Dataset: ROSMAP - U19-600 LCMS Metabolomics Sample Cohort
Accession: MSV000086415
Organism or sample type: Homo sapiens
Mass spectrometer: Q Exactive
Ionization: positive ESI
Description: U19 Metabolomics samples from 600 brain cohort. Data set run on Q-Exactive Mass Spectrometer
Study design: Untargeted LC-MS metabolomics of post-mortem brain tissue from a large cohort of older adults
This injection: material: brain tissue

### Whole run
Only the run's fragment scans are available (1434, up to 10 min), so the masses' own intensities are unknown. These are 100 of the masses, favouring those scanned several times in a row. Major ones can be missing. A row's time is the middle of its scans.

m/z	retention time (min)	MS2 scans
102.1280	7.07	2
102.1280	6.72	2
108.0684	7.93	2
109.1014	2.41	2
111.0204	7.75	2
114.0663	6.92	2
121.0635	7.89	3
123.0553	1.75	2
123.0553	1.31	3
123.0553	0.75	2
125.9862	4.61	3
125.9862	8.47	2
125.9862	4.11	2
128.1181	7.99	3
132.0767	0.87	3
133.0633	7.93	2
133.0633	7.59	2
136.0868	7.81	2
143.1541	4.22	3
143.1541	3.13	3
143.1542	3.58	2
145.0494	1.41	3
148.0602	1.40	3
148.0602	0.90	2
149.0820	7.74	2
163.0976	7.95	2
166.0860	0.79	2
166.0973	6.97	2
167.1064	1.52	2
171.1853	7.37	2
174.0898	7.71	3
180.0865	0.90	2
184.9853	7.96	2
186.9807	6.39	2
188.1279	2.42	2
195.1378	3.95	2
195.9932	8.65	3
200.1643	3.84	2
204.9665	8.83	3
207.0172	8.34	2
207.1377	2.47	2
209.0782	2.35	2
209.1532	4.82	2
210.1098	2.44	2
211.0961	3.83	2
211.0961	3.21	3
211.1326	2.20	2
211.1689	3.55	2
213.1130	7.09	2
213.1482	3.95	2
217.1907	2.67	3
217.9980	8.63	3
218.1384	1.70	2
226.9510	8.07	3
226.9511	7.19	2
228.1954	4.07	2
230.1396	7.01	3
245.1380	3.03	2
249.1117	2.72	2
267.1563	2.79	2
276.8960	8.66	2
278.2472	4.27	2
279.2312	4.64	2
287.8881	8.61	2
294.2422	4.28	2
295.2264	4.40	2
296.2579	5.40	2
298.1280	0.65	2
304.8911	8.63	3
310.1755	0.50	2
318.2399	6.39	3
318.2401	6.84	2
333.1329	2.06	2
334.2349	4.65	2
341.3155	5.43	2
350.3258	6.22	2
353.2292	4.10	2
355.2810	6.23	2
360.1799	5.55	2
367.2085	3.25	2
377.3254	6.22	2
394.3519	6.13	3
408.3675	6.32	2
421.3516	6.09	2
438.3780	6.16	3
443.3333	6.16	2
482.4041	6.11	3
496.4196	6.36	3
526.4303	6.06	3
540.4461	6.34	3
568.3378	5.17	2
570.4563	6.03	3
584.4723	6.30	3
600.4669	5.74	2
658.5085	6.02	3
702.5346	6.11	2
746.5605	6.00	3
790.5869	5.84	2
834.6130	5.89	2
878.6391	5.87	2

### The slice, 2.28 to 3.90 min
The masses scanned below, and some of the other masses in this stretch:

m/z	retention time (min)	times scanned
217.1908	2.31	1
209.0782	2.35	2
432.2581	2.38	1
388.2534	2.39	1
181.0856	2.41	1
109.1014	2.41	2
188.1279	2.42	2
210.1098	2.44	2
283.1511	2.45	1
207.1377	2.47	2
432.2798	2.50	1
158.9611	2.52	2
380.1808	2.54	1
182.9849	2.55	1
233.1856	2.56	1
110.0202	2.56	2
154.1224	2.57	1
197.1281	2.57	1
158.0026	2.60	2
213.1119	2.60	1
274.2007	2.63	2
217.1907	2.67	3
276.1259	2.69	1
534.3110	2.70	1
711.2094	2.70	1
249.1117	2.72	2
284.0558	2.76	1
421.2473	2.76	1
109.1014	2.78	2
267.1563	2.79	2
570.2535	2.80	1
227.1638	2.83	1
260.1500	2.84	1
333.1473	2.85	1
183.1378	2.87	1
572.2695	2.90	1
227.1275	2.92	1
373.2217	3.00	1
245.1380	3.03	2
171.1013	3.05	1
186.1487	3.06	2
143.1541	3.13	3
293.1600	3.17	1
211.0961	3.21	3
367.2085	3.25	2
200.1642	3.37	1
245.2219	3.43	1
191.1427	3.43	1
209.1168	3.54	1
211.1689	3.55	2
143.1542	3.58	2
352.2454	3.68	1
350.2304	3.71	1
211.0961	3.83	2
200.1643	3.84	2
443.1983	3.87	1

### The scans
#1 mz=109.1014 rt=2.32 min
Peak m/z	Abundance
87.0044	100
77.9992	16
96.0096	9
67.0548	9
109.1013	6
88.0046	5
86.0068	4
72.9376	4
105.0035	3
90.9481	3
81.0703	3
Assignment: Ion formula C8H13+; adduct and structure open. This scan alone may not settle the call. Some main peaks are unassigned, so the spectrum may be mixed.

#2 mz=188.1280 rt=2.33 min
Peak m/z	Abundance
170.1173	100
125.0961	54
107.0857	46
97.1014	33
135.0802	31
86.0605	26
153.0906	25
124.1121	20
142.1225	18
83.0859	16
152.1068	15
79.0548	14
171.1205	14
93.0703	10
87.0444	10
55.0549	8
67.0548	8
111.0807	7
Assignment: Tentatively 9-amino-9-oxononanoic acid, NC(=O)CCCCCCCC(=O)O (C9H17NO3, [M+H]+).
Peak formulas, by exact mass: 55.0549 = C4H7+ | 67.0548 = C5H7+ | 79.0548 = C6H7+ | 83.0859 = C6H11+ | 86.0605 = C4H8NO+ | 87.0444 = C4H7O2+ | 93.0703 = C7H9+ | 97.1014 = C7H13+ (C2H5NO3 lost) | 107.0857 = C8H11+ | 111.0807 = C7H11O+ (C2H7NO2 lost) | 124.1121 = C8H14N+ (CH2O2 + H2O lost) | 125.0961 = C8H13O+ (CH5NO2 lost) | 135.0802 = C9H11O+ (2 H2O + NH3 lost) | 142.1225 = C8H16NO+ (CH2O2 lost) | 152.1068 = C9H14NO+ (2 H2O lost) | 153.0906 = C9H13O2+ (H2O + NH3 lost) | 170.1173 = C9H16NO2+ (H2O lost)
Candidates for C9H17NO3 [M+H]+, with the chance of each: 9-amino-9-oxononanoic acid, NC(=O)CCCCCCCC(=O)O, p=51% | 8-amino-7-oxononanoic acid, CC(N)C(=O)CCCCCC(=O)O, p=7% | 8-amino-2-methyl-8-oxooctanoic acid, CC(CCCCCC(N)=O)C(=O)O, p=5% | something else, p=37%

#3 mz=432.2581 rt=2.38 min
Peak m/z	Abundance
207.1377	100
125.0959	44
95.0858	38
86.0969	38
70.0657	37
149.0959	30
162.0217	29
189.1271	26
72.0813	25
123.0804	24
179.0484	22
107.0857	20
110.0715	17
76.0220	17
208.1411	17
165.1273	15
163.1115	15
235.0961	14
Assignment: Ion formula probably C21H38NO8+.
Peak formulas, by exact mass: 95.0858 = C7H11+ | 107.0857 = C8H11+ | 123.0804 = C8H11O+ | 125.0959 = C8H13O+ | 149.0959 = C10H13O+ | 163.1115 = C11H15O+ | 165.1273 = C11H17O+ | 179.0484 = C13H7O+ | 189.1271 = C13H17O+ | 207.1377 = C13H19O2+ | 235.0961 = C13H15O4+

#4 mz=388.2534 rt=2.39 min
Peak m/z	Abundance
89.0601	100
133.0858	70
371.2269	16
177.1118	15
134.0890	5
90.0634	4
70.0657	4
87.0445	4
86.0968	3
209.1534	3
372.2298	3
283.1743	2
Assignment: Likely Octaethylene glycol, OCCOCCOCCOCCOCCOCCOCCOCCO (C16H34O9, [M+NH4]+).
Peak formulas, by exact mass: 89.0601 = C4H9O2+ | 133.0858 = C6H13O3+ | 177.1118 = C8H17O4+ | 371.2269 = C16H35O9+ (NH3 lost)
Candidates for C16H34O9 [M+NH4]+, with the chance of each: Octaethylene glycol, OCCOCCOCCOCCOCCOCCOCCOCCO, p=89% | something else, p=11%

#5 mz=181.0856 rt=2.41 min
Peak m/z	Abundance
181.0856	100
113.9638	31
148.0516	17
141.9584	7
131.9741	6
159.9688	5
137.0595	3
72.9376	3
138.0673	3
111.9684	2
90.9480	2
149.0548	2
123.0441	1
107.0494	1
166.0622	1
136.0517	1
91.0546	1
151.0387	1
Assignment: C10H13O3+; most likely C10H12O3 as [M+H]+. No structure assigned.

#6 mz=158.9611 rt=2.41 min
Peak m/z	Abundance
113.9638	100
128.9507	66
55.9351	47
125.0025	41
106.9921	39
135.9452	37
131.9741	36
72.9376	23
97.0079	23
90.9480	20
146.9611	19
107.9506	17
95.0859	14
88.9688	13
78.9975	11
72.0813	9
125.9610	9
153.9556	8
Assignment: Likely inorganic or metal-containing ion.

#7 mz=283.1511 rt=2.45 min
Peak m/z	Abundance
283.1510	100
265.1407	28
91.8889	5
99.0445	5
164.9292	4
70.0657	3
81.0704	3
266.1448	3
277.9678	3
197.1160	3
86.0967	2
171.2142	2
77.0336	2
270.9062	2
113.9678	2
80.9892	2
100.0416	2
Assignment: Mass differences fit H2O to 265.1407. By mass alone: 99.0445 C5H7O2+, 86.0967 C5H12N+, 81.0704 C6H9+.

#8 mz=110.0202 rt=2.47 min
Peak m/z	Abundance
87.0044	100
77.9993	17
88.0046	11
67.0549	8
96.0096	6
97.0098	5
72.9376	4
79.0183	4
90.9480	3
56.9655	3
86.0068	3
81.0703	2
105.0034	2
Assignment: Likely inorganic or metal-containing ion. This scan alone may not settle the call.

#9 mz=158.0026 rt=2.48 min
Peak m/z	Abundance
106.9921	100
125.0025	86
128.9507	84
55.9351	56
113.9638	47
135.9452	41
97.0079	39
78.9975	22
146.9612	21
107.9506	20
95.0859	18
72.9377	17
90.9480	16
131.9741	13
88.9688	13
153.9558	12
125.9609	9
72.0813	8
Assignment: Reads as iron adduct ion (FeC5H10O2+). This scan alone may not settle the call.

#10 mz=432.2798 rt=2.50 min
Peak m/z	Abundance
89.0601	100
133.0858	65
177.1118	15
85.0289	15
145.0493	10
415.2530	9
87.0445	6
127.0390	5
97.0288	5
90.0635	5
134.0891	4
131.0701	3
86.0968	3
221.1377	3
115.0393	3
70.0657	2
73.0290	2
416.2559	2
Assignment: Likely Nonaethylene glycol, OCCOCCOCCOCCOCCOCCOCCOCCOCCO (C18H38O10, [M+NH4]+). Class: Organooxygen compounds.
Peak formulas, by exact mass: 85.0289 = C4H5O2+ | 87.0445 = C4H7O2+ | 89.0601 = C4H9O2+ | 97.0288 = C5H5O2+ | 127.0390 = C6H7O3+ | 133.0858 = C6H13O3+ | 145.0493 = C6H9O4+ | 177.1118 = C8H17O4+ | 415.2530 = C18H39O10+ (NH3 lost)
Candidates for C18H38O10 [M+NH4]+, with the chance of each: Nonaethylene glycol, OCCOCCOCCOCCOCCOCCOCCOCCOCCO, p=85% | something else, p=15%

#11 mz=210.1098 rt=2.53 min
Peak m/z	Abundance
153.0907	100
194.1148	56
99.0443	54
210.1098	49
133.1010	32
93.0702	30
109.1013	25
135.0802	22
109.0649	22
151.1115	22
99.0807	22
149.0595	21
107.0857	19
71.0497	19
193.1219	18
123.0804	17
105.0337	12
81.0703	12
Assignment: Elutes with scan 2, and together they fit one molecule, C9H17NO3, as [M+H]+ there and [M+Na]+ here. So this ion is probably C9H17NNaO3+.
Peak formulas, by exact mass: 71.0497 = C4H7O+ | 81.0703 = C6H9+ | 93.0702 = C7H9+ | 99.0443 = C5H7O2+ | 99.0807 = C6H11O+ | 105.0337 = C7H5O+ | 107.0857 = C8H11+ | 109.0649 = C7H9O+ | 109.1013 = C8H13+ | 123.0804 = C8H11O+ | 135.0802 = C9H11O+ | 153.0907 = C9H13O2+ | 210.1098 = precursor

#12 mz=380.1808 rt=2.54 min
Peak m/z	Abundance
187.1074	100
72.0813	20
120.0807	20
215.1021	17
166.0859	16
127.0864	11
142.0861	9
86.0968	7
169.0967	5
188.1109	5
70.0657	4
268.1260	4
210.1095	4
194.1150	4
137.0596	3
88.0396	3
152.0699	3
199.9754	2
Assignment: [M+H]+ of C18H25N3O6; a weak lead is Asp-Val-Phe, CC(C)C(NC(=O)C(N)CC(=O)O)C(=O)NC(Cc1ccccc1)C(=O)O or something close to it.
Peak formulas, by exact mass: 70.0657 = C4H8N+ | 72.0813 = C4H10N+ | 86.0968 = C5H12N+ | 120.0807 = C8H10N+ | 127.0864 = C6H11N2O+ | 142.0861 = C7H12NO2+ | 166.0859 = C9H12NO2+ | 169.0967 = C8H13N2O2+ | 187.1074 = C8H15N2O3+ | 215.1021 = C9H15N2O4+

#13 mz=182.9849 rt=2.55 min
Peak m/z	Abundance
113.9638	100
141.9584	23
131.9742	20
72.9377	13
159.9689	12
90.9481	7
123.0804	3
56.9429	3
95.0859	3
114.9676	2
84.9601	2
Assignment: Likely inorganic or metal-containing ion.

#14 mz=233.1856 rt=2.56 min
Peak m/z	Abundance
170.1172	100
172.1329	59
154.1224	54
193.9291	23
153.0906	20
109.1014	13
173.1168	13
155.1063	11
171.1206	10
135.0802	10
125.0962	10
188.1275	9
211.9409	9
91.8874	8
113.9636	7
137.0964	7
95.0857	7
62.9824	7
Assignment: Ion formula probably C11H25N2O3+. Another ion of the same compound would help confirm this.
Peak formulas, by exact mass: 95.0857 = C7H11+ | 109.1014 = C8H13+ | 125.0962 = C8H13O+ | 137.0964 = C9H13O+ | 154.1224 = C9H16NO+ | 155.1063 = C9H15O2+ | 170.1172 = C9H16NO2+ | 172.1329 = C9H18NO2+ (C2H7NO lost) | 173.1168 = C9H17O3+ (C2H8N2 lost) | 188.1275 = C9H18NO3+ (C2H7N lost)

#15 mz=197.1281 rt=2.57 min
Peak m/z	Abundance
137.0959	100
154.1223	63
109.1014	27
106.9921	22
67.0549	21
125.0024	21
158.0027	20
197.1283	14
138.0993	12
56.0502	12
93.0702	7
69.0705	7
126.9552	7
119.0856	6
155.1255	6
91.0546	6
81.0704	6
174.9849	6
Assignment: Ion formula probably C10H17N2O2+.
Peak formulas, by exact mass: 56.0502 = C3H6N+ | 67.0549 = C5H7+ | 69.0705 = C5H9+ | 81.0704 = C6H9+ | 91.0546 = C7H7+ | 93.0702 = C7H9+ | 109.1014 = C8H13+ (C2H4N2O2 lost) | 119.0856 = C9H11+ (CH6N2O2 lost) | 137.0959 = C9H13O+ (CH4N2O lost) | 154.1223 = C9H16NO+ (HNCO lost) | 197.1283 = precursor

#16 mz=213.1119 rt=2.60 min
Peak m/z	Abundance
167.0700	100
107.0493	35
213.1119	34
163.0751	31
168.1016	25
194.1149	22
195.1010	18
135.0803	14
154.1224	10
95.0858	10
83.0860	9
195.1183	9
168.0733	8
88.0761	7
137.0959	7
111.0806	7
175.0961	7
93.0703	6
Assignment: Tentatively 4-(3-hydroxypropyl)-2,6-dimethoxyphenol, COc1cc(CCCO)cc(OC)c1O (C11H16O4, [M+H]+).
Peak formulas, by exact mass: 83.0860 = C6H11+ | 93.0703 = C7H9+ | 95.0858 = C7H11+ | 107.0493 = C7H7O+ | 111.0806 = C7H11O+ | 135.0803 = C9H11O+ (C2H6O3 lost) | 137.0959 = C9H13O+ (C2H4O3 lost) | 163.0751 = C10H11O2+ | 167.0700 = C9H11O3+ (C2H6O lost) | 175.0961 = C8H15O4+ (C3H2 lost) | 195.1010 = C11H15O3+ (H2O lost) | 213.1119 = precursor
Candidates for C11H16O4 [M+H]+, with the chance of each: 4-(3-hydroxypropyl)-2,6-dimethoxyphenol, COc1cc(CCCO)cc(OC)c1O, p=62% | something else, p=38%

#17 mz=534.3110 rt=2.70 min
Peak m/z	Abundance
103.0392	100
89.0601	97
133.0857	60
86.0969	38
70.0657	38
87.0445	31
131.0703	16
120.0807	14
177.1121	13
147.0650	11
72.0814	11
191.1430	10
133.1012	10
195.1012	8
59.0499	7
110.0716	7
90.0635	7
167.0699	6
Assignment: Ion formula probably C22H48NO13+.
Peak formulas, by exact mass: 59.0499 = C3H7O+ | 87.0445 = C4H7O2+ | 89.0601 = C4H9O2+ | 103.0392 = C4H7O3+ | 131.0703 = C6H11O3+ | 133.0857 = C6H13O3+ | 133.1012 = C10H13+ | 147.0650 = C6H11O4+ | 167.0699 = C9H11O3+ | 177.1121 = C8H17O4+ | 191.1430 = C13H19O+ | 195.1012 = C11H15O3+

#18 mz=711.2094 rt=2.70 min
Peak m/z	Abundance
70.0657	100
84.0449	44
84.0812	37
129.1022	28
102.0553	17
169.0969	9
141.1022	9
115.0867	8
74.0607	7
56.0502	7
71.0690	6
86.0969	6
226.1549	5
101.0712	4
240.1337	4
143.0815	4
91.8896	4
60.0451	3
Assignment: By mass alone: 169.0969 C8H13N2O2+, 141.1022 C7H13N2O+, 129.1022 C6H13N2O+, 115.0867 C5H11N2O+, 102.0553 C4H8NO2+, 86.0969 C5H12N+, 84.0812 C5H10N+, 84.0449 C4H6NO+. Often a marker: 84.0812 (lysine or pipecolate immonium), 84.0449 (glutamate or glutamine fragment); isomers are possible.

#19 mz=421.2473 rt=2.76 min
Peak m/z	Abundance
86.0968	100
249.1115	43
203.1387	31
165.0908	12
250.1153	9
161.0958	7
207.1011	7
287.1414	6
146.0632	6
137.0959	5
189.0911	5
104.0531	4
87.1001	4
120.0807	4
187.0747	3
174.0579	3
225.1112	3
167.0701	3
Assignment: By mass alone: 161.0958 C11H13O+, 86.0968 C5H12N+. Often a marker: 86.0968 (leucine or isoleucine immonium); isomers are possible.

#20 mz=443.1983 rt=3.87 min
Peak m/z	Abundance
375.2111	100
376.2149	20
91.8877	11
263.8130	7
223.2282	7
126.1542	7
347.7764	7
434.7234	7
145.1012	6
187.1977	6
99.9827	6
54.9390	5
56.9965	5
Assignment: By mass alone: 145.1012 C11H13+. Tentative formulas, best first: C24H31N2O4S+ 0.08.

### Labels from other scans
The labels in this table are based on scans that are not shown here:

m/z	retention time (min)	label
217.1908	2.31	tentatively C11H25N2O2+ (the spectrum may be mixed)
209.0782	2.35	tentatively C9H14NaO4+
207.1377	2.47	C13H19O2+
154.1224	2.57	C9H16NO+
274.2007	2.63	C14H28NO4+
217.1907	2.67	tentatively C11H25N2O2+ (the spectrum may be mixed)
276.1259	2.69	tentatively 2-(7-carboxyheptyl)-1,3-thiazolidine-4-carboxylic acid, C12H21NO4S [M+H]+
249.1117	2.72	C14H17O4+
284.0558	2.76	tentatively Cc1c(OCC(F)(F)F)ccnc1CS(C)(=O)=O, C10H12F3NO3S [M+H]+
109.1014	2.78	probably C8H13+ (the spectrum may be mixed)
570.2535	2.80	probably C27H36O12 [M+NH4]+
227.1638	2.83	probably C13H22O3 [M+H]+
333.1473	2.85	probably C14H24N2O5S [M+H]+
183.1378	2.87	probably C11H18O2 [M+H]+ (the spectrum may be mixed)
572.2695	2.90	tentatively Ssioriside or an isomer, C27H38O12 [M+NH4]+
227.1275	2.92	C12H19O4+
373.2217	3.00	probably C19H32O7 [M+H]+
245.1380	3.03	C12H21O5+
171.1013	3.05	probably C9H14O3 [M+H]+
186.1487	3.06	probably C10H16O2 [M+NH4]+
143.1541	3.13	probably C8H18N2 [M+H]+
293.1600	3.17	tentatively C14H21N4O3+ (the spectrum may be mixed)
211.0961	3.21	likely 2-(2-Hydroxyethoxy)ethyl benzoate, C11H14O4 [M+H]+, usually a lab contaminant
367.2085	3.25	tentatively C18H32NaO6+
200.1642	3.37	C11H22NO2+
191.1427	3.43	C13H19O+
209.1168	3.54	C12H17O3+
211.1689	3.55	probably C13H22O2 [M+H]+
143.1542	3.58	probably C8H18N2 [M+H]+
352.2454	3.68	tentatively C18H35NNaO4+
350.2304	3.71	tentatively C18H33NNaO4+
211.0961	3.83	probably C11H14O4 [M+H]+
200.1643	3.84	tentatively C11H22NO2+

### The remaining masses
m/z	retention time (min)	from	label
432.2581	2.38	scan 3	tentatively C21H38NO8+
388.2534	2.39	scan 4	likely Octaethylene glycol, C16H34O9 [M+NH4]+, usually a lab contaminant
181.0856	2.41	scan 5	probably C10H12O3 [M+H]+
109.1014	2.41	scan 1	probably C8H13+ (the spectrum may be mixed)
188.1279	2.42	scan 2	tentatively 9-amino-9-oxononanoic acid, C9H17NO3 [M+H]+
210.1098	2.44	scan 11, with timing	probably [M+Na]+ of the molecule that gives 188.1279 (tentatively 9-amino-9-oxononanoic acid)
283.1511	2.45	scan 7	unknown
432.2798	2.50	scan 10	likely Nonaethylene glycol, C18H38O10 [M+NH4]+, usually a lab contaminant
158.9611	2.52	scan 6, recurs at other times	probably an inorganic or metal-containing ion (perhaps background, or a peak's tail)
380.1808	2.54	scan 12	tentatively Asp-Val-Phe or an isomer, C18H25N3O6 [M+H]+
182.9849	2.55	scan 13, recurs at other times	probably an inorganic or metal-containing ion (perhaps background, or a peak's tail)
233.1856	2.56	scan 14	tentatively C11H25N2O3+
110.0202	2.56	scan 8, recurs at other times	probably an inorganic or metal-containing ion (perhaps background, or a peak's tail)
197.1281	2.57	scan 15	tentatively C10H17N2O2+
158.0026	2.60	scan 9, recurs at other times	probably an iron adduct ion (perhaps background, or a peak's tail)
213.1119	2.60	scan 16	tentatively 4-(3-hydroxypropyl)-2,6-dimethoxyphenol, C11H16O4 [M+H]+
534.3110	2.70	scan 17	tentatively C22H48NO13+
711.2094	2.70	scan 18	unknown
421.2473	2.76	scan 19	unknown
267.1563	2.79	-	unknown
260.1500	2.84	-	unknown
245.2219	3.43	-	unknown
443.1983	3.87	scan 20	unknown

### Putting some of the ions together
- At 2.42 min, 2 masses probably come from one molecule, tentatively 9-amino-9-oxononanoic acid (C9H17NO3): 188.1279 [M+H]+ and 210.1098 [M+Na]+.